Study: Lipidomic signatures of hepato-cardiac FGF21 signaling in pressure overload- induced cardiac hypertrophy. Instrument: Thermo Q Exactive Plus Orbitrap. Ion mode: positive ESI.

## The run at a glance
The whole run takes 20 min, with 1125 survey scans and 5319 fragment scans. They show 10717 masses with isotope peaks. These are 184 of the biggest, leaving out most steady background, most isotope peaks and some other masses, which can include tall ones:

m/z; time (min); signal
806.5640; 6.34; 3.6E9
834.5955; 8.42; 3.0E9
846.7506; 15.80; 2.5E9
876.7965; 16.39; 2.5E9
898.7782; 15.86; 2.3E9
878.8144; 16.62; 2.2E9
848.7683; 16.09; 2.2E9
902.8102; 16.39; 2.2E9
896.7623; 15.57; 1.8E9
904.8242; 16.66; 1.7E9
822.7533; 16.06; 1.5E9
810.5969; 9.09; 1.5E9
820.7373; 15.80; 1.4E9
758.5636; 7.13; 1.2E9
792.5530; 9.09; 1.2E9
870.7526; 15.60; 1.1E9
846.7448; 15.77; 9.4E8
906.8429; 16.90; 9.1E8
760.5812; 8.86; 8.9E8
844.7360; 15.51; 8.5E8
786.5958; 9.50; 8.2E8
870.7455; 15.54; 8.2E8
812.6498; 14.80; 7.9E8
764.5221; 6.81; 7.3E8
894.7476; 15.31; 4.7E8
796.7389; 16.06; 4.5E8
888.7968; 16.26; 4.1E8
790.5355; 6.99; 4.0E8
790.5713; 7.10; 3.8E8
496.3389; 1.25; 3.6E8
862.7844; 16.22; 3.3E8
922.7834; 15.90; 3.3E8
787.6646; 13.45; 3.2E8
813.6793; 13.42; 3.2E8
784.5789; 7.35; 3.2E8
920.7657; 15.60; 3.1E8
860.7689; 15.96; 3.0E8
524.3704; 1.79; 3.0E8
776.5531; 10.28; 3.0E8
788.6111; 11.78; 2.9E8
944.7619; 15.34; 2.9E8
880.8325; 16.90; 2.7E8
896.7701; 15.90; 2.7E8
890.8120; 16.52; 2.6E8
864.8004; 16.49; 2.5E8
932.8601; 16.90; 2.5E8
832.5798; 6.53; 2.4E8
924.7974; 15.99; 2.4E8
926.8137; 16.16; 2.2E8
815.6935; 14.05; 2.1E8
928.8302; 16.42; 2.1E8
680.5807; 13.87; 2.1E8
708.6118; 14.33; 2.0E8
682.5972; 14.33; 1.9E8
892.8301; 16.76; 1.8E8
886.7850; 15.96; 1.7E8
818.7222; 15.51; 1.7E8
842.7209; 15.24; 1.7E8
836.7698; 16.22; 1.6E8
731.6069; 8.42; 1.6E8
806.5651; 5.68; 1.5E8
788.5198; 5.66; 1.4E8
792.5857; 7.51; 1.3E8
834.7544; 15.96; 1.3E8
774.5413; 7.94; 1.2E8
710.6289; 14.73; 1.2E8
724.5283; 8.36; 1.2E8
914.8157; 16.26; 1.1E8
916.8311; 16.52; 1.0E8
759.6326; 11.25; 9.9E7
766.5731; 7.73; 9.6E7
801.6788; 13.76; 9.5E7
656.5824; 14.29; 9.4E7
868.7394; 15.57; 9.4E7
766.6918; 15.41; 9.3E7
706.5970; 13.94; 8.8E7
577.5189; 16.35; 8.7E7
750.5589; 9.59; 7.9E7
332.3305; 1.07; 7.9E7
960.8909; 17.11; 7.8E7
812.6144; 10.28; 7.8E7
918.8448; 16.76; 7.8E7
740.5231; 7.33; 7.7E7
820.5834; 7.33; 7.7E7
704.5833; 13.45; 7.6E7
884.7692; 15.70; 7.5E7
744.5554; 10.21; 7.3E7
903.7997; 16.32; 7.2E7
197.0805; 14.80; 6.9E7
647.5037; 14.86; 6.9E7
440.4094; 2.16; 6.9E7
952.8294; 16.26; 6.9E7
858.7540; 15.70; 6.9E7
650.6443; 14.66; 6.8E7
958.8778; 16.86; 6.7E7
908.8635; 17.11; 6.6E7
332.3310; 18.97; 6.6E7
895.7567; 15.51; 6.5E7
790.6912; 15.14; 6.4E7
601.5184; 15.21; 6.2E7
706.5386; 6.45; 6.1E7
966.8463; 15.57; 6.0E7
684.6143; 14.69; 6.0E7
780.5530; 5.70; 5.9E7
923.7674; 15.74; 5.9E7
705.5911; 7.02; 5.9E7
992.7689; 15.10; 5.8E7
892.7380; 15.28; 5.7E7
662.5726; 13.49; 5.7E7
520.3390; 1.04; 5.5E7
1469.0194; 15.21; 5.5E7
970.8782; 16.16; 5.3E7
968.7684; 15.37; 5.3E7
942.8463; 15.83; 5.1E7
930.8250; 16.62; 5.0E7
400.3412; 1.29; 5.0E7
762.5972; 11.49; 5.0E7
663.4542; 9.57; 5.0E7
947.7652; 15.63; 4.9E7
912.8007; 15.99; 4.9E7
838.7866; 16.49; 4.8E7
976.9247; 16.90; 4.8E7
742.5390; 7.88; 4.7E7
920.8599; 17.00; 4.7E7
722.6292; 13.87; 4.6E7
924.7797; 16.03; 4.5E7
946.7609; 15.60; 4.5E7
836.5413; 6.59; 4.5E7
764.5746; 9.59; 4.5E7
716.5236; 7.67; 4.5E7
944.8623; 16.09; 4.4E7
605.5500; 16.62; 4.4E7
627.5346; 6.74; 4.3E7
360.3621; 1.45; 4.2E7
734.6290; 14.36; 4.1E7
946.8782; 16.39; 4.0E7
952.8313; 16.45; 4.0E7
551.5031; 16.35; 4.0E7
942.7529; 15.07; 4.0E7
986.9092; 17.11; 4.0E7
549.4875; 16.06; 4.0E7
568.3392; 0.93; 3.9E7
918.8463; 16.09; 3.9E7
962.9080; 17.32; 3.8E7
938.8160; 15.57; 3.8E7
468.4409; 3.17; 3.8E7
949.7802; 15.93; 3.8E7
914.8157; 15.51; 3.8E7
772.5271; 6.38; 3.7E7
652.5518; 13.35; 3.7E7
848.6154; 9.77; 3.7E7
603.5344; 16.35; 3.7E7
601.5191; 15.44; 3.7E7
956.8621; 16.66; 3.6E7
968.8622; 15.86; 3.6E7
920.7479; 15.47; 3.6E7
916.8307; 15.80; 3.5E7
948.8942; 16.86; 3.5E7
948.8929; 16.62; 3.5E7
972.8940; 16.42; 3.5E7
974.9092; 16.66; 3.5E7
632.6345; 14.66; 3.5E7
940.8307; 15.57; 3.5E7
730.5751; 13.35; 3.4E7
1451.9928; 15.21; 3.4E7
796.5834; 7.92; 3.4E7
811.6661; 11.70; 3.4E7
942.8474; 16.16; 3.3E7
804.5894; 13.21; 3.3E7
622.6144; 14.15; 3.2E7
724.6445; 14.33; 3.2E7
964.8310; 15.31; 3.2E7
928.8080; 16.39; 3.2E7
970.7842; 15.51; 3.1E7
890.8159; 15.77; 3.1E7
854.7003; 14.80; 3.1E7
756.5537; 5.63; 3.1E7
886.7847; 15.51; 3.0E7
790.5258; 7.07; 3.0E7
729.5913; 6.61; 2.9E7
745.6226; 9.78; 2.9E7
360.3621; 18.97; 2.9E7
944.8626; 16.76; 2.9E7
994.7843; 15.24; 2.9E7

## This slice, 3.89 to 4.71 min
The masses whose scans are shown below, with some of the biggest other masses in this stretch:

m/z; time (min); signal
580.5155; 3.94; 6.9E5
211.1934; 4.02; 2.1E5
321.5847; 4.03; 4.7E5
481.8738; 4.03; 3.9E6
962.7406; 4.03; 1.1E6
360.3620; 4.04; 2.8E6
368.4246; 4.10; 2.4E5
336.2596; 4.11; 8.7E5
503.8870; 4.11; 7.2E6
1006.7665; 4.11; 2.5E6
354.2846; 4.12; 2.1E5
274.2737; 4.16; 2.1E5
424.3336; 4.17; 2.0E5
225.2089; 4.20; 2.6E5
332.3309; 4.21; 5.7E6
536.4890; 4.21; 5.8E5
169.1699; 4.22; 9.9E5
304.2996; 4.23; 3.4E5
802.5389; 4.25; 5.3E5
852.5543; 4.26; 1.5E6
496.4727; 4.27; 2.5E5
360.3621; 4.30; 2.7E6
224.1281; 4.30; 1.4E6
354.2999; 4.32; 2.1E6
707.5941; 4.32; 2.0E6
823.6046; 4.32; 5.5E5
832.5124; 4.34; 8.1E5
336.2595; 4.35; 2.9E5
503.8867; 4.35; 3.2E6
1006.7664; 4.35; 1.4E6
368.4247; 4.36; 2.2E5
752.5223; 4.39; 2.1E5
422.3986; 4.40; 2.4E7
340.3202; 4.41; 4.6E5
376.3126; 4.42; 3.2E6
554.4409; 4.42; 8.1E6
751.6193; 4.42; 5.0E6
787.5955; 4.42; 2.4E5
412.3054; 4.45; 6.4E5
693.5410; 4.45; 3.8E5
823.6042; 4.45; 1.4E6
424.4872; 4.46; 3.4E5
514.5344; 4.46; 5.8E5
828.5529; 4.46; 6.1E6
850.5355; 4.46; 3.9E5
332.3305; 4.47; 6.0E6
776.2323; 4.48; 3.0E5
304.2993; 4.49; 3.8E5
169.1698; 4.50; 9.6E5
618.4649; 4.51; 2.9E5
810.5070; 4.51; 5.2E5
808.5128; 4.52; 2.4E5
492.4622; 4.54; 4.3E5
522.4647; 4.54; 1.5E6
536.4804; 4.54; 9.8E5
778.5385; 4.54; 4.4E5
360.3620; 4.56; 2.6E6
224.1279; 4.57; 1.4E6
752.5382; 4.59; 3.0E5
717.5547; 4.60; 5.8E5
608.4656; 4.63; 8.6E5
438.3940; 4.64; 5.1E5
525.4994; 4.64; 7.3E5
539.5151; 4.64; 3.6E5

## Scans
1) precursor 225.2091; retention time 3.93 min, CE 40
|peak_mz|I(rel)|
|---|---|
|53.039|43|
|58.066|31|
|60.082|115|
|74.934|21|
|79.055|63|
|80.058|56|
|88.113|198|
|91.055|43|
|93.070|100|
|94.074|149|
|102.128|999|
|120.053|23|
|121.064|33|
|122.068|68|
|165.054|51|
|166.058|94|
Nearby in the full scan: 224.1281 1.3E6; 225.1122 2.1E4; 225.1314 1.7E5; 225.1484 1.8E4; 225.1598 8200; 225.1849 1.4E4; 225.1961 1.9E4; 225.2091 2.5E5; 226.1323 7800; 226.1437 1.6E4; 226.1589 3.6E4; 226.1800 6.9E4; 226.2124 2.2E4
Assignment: Fragments with one fitting formula: 102.128 C6H16N+, 88.113 C5H14N+, 60.082 C3H10N+. No formula scored well. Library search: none. The spectrum may be mixed.

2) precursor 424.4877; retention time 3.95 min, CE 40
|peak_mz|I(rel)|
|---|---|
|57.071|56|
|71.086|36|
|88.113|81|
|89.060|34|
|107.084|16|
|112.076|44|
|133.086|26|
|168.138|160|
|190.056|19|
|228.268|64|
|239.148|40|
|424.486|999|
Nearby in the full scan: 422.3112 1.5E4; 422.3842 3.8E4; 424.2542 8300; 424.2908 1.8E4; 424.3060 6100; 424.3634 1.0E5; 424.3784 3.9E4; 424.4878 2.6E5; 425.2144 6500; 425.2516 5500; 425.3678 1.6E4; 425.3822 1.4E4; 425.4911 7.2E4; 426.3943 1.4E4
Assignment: Ion formula C29H62N+; adduct and structure open. This scan alone may not settle the call.

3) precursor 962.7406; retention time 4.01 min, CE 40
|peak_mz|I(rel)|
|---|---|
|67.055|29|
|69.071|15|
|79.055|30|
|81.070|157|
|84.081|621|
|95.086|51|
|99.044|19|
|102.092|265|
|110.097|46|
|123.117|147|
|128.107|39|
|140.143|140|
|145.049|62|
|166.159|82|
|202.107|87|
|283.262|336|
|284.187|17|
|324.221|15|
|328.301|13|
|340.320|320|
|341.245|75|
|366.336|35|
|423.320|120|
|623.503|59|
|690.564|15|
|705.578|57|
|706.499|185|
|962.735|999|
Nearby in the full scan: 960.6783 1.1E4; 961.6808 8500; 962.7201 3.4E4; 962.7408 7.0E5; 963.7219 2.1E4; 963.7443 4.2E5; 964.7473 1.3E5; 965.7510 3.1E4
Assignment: Fragments with one fitting formula: 166.159 C11H20N+, 140.143 C9H18N+, 123.117 C9H15+, 110.097 C7H12N+, 95.086 C7H11+, 84.081 C5H10N+, 81.070 C6H9+. No formula scored well. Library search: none.

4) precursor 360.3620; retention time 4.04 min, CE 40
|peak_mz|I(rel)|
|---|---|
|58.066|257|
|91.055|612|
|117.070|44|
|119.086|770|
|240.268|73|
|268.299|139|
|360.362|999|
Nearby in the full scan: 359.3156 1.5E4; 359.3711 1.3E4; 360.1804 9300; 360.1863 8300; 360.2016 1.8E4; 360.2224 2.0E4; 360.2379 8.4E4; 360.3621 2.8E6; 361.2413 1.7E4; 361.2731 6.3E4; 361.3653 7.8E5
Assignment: C25H46N+; most likely C25H46N as [M]+. No structure assigned. Estimated probability 0.97.
Peaks:
  360.362 C25H46N+ precursor
  268.299 C18H38N+
  240.268 C16H34N+
  119.086 C9H11+
  117.070 C9H9+
  91.055 C7H7+
  58.066 C3H8N+
Ranked candidates for C25H46N [M]+:
  (4-ethylphenyl)methyl-dimethyl-tetradecylazanium, CCCCCCCCCCCCCC[N+](C)(C)Cc1ccc(CC)cc1: 0.49
  Cetalkonium, CCCCCCCCCCCCCCCC[N+](C)(C)Cc1ccccc1: 0.13
  other: 0.38

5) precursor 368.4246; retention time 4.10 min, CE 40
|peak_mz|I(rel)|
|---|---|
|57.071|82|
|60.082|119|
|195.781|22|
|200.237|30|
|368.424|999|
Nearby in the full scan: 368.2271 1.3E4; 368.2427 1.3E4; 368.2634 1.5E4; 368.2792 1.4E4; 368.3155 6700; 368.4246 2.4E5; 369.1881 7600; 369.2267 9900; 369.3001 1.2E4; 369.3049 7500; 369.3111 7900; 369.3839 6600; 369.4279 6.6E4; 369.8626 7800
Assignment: Ion formula C25H54N+; adduct and structure open. Estimated probability 0.98.
Peaks:
  368.424 C25H54N+ precursor
  200.237 C13H30N+
  60.082 C3H10N+
  57.071 C4H9+

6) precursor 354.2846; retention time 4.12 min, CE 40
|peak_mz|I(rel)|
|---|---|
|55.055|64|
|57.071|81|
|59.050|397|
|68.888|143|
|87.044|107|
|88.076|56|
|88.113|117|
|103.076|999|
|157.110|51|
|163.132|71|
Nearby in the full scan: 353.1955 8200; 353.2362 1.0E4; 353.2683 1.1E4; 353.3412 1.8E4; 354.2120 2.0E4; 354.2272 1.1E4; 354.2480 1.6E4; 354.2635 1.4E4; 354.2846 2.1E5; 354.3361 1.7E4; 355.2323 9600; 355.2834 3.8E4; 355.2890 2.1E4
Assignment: C17H40NO6+; most likely C17H36O6 as [M+NH4]+. No structure assigned. Estimated probability 0.92.
Peaks:
  163.132 C8H19O3+
  103.076 C5H11O2+
  87.044 C4H7O2+
  59.050 C3H7O+
  57.071 C4H9+
  55.055 C4H7+
Ranked candidates for C17H36O6 [M+NH4]+:
  CCCCOCCOCCOCOCCOCCOCCCC: 0.28
  other: 0.72

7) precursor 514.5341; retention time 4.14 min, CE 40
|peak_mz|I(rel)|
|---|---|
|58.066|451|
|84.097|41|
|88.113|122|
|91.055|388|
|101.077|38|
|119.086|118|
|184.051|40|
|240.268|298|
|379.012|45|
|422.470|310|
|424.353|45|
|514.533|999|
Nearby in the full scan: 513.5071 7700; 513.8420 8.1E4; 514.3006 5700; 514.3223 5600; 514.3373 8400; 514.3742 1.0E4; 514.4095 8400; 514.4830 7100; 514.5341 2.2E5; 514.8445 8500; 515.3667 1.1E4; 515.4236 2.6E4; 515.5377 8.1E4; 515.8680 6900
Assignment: C36H68N+; most likely C36H68N as [M]+. No structure assigned. Estimated probability 0.93.
Peaks:
  514.533 C36H68N+ precursor
  240.268 C16H34N+
  119.086 C9H11+
  91.055 C7H7+
  88.113 C5H14N+
  58.066 C3H8N+

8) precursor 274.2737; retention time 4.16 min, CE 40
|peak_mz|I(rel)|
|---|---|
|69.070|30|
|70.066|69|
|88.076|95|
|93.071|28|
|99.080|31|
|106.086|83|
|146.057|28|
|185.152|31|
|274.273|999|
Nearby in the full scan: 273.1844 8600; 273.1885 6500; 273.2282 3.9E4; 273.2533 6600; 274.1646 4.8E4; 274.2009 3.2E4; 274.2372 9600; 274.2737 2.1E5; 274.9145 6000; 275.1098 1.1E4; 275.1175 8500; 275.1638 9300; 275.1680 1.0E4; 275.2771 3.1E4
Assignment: Ion formula C16H36NO2+; adduct and structure open. Estimated probability 1.00.
Peaks:
  274.273 C16H36NO2+ precursor
  99.080 C6H11O+
  93.071 C7H9+
  69.070 C5H9+

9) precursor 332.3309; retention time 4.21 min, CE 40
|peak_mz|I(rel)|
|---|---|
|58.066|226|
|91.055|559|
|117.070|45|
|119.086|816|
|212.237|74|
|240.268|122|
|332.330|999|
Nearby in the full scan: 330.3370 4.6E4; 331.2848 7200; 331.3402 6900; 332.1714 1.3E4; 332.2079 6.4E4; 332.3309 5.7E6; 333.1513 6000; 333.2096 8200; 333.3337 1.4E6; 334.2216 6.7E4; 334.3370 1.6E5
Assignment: Ion formula probably C23H42N+. Estimated probability 0.79.
Peaks:
  332.330 C23H42N+ precursor
  240.268 C16H34N+
  212.237 C14H30N+
  119.086 C9H11+
  117.070 C9H9+
  91.055 C7H7+
  58.066 C3H8N+
Ranked candidates for C23H42N [M]+:
  dodecyl-[(4-ethylphenyl)methyl]-dimethylazanium, CCCCCCCCCCCC[N+](C)(C)Cc1ccc(CC)cc1: 0.27
  Benzyl-dimethyl-tetradecylammonium, CCCCCCCCCCCCCC[N+](C)(C)Cc1ccccc1: 0.08
  dodecyl-dimethyl-(1-phenylpropan-2-yl)azanium, CCCCCCCCCCCC[N+](C)(C)C(C)Cc1ccccc1: 0.06
  other: 0.59

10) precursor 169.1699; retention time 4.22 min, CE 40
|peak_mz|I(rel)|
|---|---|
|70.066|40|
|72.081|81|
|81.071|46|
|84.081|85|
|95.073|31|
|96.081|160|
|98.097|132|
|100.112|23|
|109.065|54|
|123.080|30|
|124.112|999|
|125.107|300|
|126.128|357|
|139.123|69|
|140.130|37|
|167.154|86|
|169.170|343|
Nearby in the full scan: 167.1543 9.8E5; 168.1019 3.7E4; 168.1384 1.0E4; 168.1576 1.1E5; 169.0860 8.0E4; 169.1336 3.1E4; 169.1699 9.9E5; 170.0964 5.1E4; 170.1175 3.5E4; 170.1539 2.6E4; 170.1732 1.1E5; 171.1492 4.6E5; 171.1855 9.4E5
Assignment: C10H21N2+; most likely C10H20N2 as [M+H]+. No structure assigned. Estimated probability 0.92.
Peaks:
  169.170 C10H21N2+ precursor
  139.123 C8H15N2+
  126.128 C8H16N+
  125.107 C7H13N2+
  124.112 C8H14N+
  98.097 C6H12N+
  96.081 C6H10N+
  84.081 C5H10N+
  81.071 C6H9+
  72.081 C4H10N+

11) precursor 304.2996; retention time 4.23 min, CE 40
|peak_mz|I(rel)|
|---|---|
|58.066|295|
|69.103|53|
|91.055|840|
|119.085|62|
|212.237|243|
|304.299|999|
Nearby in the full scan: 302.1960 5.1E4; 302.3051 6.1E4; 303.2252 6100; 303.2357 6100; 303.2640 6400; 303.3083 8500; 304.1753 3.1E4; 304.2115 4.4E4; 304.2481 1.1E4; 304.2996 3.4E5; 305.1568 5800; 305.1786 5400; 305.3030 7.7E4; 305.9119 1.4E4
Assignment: Benzododecinium, CCCCCCCCCCCC[N+](C)(C)Cc1ccccc1 or a close isomer (C21H38N, [M]+). Estimated probability 0.97.
Peaks:
  304.299 C21H38N+ precursor
  212.237 C14H30N+
  119.085 C9H11+
  91.055 C7H7+
  58.066 C3H8N+

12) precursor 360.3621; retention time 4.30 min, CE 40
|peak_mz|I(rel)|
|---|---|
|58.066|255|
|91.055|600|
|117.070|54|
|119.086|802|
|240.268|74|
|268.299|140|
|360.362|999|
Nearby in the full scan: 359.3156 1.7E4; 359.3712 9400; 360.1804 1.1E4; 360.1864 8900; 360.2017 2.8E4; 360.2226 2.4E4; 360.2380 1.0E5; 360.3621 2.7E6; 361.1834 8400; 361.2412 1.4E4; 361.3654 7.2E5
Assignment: C25H46N+; most likely C25H46N as [M]+. No structure assigned. Estimated probability 0.97. Likely class: Benzene and substituted derivatives.
Peaks:
  360.362 C25H46N+ precursor
  268.299 C18H38N+
  240.268 C16H34N+
  119.086 C9H11+
  117.070 C9H9+
  91.055 C7H7+
  58.066 C3H8N+
Ranked candidates for C25H46N [M]+:
  (4-ethylphenyl)methyl-dimethyl-tetradecylazanium, CCCCCCCCCCCCCC[N+](C)(C)Cc1ccc(CC)cc1: 0.49
  Cetalkonium, CCCCCCCCCCCCCCCC[N+](C)(C)Cc1ccccc1: 0.13
  other: 0.38

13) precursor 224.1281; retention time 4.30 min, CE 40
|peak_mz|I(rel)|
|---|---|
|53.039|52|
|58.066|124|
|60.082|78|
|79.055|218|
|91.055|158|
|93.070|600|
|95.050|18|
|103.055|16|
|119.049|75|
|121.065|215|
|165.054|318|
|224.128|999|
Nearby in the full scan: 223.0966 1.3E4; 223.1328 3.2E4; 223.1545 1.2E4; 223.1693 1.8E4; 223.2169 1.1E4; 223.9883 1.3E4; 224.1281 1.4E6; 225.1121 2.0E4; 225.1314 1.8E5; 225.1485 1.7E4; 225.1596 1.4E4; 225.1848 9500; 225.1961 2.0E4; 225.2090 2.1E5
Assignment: Ion formula C12H18NO3+; adduct and structure open. Estimated probability 1.00.
Peaks:
  224.128 C12H18NO3+ precursor
  165.054 C9H9O3+
  121.065 C8H9O+
  119.049 C8H7O+
  93.070 C7H9+
  91.055 C7H7+
  79.055 C6H7+
  60.082 C3H10N+
  58.066 C3H8N+
  53.039 C4H5+
Ranked candidates for C12H18NO3 [M]+:
  tyrosine betaine, C[N+](C)(C)C(Cc1ccc(O)cc1)C(=O)O: 0.10
  C[N+](C)(C)CC(OC(=O)O)c1ccccc1 (in silico): 0.05
  other: 0.85

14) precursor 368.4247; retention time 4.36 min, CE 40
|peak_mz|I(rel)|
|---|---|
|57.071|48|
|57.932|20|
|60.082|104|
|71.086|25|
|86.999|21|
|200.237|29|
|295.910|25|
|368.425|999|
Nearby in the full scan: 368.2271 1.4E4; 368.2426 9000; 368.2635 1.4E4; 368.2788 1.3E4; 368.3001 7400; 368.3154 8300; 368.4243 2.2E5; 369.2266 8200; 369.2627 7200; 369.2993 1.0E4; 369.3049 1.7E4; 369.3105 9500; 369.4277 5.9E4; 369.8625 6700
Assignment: Ion formula C25H54N+; adduct and structure open. Estimated probability 1.00.
Peaks:
  368.425 C25H54N+ precursor
  200.237 C13H30N+
  71.086 C5H11+
  60.082 C3H10N+
  57.071 C4H9+

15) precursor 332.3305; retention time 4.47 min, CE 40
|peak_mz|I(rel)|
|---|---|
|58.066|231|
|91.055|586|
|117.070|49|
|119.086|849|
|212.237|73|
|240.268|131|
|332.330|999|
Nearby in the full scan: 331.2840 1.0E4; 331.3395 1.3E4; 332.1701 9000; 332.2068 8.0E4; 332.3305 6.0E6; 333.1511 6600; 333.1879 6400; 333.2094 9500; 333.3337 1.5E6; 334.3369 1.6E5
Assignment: Ion formula probably C23H42N+. Estimated probability 0.79.
Peaks:
  332.330 C23H42N+ precursor
  240.268 C16H34N+
  212.237 C14H30N+
  119.086 C9H11+
  117.070 C9H9+
  91.055 C7H7+
  58.066 C3H8N+

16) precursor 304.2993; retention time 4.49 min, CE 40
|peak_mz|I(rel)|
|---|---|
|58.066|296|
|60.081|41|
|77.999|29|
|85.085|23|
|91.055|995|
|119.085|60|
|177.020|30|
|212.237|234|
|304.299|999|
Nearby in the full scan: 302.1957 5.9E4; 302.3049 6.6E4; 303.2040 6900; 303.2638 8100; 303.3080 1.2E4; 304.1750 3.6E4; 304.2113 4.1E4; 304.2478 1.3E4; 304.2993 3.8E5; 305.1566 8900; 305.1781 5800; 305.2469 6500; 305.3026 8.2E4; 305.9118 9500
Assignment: Benzododecinium, CCCCCCCCCCCC[N+](C)(C)Cc1ccccc1 or a close isomer (C21H38N, [M]+). Estimated probability 0.97. Likely class: Benzene and substituted derivatives.
Peaks:
  304.299 C21H38N+ precursor
  212.237 C14H30N+
  119.085 C9H11+
  91.055 C7H7+
  60.081 C3H10N+
  58.066 C3H8N+

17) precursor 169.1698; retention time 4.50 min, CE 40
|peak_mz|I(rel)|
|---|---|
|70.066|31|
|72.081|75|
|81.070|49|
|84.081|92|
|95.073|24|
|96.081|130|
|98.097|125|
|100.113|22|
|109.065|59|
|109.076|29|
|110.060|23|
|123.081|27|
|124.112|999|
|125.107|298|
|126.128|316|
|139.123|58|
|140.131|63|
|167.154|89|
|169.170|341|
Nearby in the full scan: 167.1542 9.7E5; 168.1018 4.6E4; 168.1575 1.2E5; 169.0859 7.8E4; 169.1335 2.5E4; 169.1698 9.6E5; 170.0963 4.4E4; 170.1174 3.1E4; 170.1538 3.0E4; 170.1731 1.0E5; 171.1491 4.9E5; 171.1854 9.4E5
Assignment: C10H21N2+; most likely C10H20N2 as [M+H]+. No structure assigned. Estimated probability 0.92.
Peaks:
  169.170 C10H21N2+ precursor
  139.123 C8H15N2+
  126.128 C8H16N+
  125.107 C7H13N2+
  124.112 C8H14N+
  98.097 C6H12N+
  96.081 C6H10N+
  84.081 C5H10N+
  81.070 C6H9+
  72.081 C4H10N+

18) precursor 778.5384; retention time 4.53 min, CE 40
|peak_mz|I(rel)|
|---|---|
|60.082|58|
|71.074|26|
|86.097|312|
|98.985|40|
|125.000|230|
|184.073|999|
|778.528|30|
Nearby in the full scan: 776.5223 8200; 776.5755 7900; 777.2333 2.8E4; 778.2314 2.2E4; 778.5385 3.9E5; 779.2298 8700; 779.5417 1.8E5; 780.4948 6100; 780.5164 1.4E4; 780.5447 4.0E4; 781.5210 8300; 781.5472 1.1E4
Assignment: Fragments are those of a phosphatidylcholine. Mass fits PC 36:6, C44H76NO8P, as [M+H]+.
Peaks:
  184.073 C5H15NO4P+
  125.000 C2H6O4P+
  98.985 H4O4P+
  86.097 C5H12N+
  60.082 C3H10N+

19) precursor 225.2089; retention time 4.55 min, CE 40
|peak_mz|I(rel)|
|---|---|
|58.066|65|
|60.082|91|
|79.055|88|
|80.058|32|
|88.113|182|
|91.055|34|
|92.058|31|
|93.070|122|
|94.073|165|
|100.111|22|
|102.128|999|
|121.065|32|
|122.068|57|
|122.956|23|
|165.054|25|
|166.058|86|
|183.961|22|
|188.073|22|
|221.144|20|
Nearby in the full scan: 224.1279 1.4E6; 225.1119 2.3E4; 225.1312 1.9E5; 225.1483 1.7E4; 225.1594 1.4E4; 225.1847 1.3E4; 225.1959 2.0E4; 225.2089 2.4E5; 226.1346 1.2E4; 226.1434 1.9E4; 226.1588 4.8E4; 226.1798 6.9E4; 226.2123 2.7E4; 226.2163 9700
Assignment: Fragments with one fitting formula: 102.128 C6H16N+, 88.113 C5H14N+, 60.082 C3H10N+, 58.066 C3H8N+. No formula scored well. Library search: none. The spectrum may be mixed.

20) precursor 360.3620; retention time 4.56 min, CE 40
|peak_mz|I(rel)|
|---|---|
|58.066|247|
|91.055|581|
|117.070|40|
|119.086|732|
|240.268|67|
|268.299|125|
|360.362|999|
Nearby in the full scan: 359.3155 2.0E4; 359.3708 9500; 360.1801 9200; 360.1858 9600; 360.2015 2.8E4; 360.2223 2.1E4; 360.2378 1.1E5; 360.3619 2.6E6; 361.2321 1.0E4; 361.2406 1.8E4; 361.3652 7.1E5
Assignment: C25H46N+; most likely C25H46N as [M]+. No structure assigned. Estimated probability 0.97.
Peaks:
  360.362 C25H46N+ precursor
  268.299 C18H38N+
  240.268 C16H34N+
  119.086 C9H11+
  117.070 C9H9+
  91.055 C7H7+
  58.066 C3H8N+
Ranked candidates for C25H46N [M]+:
  (4-ethylphenyl)methyl-dimethyl-tetradecylazanium, CCCCCCCCCCCCCC[N+](C)(C)Cc1ccc(CC)cc1: 0.49
  Cetalkonium, CCCCCCCCCCCCCCCC[N+](C)(C)Cc1ccccc1: 0.13
  other: 0.38

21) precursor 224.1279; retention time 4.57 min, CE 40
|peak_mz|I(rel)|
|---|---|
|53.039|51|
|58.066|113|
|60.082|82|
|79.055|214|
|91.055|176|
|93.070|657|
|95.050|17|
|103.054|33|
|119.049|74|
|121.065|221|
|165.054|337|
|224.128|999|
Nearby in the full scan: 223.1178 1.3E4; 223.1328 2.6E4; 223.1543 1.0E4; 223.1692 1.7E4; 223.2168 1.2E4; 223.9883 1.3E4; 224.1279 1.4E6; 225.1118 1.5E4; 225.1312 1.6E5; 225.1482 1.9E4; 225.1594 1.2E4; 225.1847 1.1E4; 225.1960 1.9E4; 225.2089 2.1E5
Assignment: Ion formula C12H18NO3+; adduct and structure open. Estimated probability 1.00.
Peaks:
  224.128 C12H18NO3+ precursor
  165.054 C9H9O3+
  121.065 C8H9O+
  119.049 C8H7O+
  103.054 C8H7+
  93.070 C7H9+
  91.055 C7H7+
  79.055 C6H7+
  60.082 C3H10N+
  58.066 C3H8N+
  53.039 C4H5+
Ranked candidates for C12H18NO3 [M]+:
  tyrosine betaine, C[N+](C)(C)C(Cc1ccc(O)cc1)C(=O)O: 0.10
  C[N+](C)(C)CC(OC(=O)O)c1ccccc1 (in silico): 0.05
  other: 0.85

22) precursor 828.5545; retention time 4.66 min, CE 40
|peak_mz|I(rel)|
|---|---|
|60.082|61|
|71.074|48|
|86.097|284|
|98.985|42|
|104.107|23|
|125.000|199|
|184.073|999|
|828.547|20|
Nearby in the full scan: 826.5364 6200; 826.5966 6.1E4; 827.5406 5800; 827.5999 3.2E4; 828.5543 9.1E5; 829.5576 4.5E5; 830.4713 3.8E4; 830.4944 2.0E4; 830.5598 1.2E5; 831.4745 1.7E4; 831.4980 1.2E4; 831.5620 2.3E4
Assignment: [M+H]+ of PC 40:9, C48H78NO8P (rule-based lipid annotation).
Peaks:
  184.073 C5H15NO4P+
  125.000 C2H6O4P+
  98.985 H4O4P+
  86.097 C5H12N+
  60.082 C3H10N+

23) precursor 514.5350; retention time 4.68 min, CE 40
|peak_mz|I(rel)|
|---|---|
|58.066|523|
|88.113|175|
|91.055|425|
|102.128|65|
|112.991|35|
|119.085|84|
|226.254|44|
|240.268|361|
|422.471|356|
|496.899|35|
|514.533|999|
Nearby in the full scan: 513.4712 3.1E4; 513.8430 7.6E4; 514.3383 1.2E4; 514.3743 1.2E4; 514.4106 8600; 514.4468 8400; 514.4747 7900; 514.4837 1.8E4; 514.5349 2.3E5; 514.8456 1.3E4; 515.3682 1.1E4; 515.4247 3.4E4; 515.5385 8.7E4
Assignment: C36H68N+; most likely C36H68N as [M]+. No structure assigned. Estimated probability 0.95.
Peaks:
  514.533 C36H68N+ precursor
  240.268 C16H34N+
  226.254 C15H32N+
  119.085 C9H11+
  102.128 C6H16N+
  91.055 C7H7+
  88.113 C5H14N+
  58.066 C3H8N+

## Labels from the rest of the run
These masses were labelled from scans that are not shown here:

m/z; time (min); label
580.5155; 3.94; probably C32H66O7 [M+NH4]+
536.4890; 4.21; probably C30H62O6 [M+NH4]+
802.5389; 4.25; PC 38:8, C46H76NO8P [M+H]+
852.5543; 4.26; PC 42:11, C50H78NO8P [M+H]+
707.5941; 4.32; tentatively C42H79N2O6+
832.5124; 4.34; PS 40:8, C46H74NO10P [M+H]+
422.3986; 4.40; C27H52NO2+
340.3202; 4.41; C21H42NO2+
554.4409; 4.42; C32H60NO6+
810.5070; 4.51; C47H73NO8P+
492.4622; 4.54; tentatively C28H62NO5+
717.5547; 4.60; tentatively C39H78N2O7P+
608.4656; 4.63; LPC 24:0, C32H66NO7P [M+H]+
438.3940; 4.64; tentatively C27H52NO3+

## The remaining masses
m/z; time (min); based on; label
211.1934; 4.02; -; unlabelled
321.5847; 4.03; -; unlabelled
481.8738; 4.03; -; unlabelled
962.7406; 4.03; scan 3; unlabelled
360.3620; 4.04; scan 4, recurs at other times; probably C25H46N [M]+ (perhaps background, or a peak's tail)
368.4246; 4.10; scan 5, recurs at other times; C25H54N+ (perhaps background, or a peak's tail)
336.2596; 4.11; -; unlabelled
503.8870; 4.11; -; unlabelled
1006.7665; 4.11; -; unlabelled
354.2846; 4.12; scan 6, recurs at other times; probably C17H36O6 [M+NH4]+ (perhaps background, or a peak's tail)
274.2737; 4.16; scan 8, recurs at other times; C16H36NO2+ (perhaps background, or a peak's tail)
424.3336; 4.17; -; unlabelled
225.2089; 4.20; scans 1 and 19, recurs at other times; unlabelled (perhaps background, or a peak's tail)
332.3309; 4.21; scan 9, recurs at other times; tentatively C23H42N+ (perhaps background, or a peak's tail)
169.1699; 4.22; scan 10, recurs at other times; probably C10H20N2 [M+H]+ (perhaps background, or a peak's tail)
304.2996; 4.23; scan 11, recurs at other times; Benzododecinium or an isomer, C21H38N [M]+, usually a lab contaminant (perhaps background, or a peak's tail)
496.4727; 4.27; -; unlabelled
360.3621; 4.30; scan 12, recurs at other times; probably C25H46N [M]+ (perhaps background, or a peak's tail)
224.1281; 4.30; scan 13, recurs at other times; C12H18NO3+ (perhaps background, or a peak's tail)
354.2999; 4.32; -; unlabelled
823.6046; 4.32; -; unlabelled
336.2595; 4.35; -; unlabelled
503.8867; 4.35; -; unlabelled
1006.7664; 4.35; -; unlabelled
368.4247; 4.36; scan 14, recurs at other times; C25H54N+ (perhaps background, or a peak's tail)
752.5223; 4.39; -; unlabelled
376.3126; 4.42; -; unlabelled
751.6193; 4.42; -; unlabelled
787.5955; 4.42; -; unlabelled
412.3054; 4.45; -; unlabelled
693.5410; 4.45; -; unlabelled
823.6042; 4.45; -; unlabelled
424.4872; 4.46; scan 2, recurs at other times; probably C29H62N+ (perhaps background, or a peak's tail)
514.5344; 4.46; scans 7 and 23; probably C36H68N [M]+
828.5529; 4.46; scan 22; PC 40:9, C48H78NO8P [M+H]+
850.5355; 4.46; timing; probably [M+Na]+ of the molecule that gives 828.5529 (PC 40:9)
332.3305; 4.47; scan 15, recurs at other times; tentatively C23H42N+ (perhaps background, or a peak's tail)
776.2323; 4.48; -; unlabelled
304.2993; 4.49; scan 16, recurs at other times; Benzododecinium or an isomer, C21H38N [M]+, usually a lab contaminant (perhaps background, or a peak's tail)
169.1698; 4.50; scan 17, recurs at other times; probably C10H20N2 [M+H]+ (perhaps background, or a peak's tail)
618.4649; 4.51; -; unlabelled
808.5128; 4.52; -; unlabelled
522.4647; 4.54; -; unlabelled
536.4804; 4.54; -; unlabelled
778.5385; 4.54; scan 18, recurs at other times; PC 36:6, C44H76NO8P [M+H]+ (perhaps background, or a peak's tail)
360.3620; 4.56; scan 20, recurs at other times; probably C25H46N [M]+ (perhaps background, or a peak's tail)
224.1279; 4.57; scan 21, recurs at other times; C12H18NO3+ (perhaps background, or a peak's tail)
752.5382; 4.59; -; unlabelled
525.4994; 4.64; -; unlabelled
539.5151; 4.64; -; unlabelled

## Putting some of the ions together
- At 4.46 min, 2 masses probably come from one molecule, PC 40:9 (C48H78NO8P): 828.5529 [M+H]+ and 850.5355 [M+Na]+.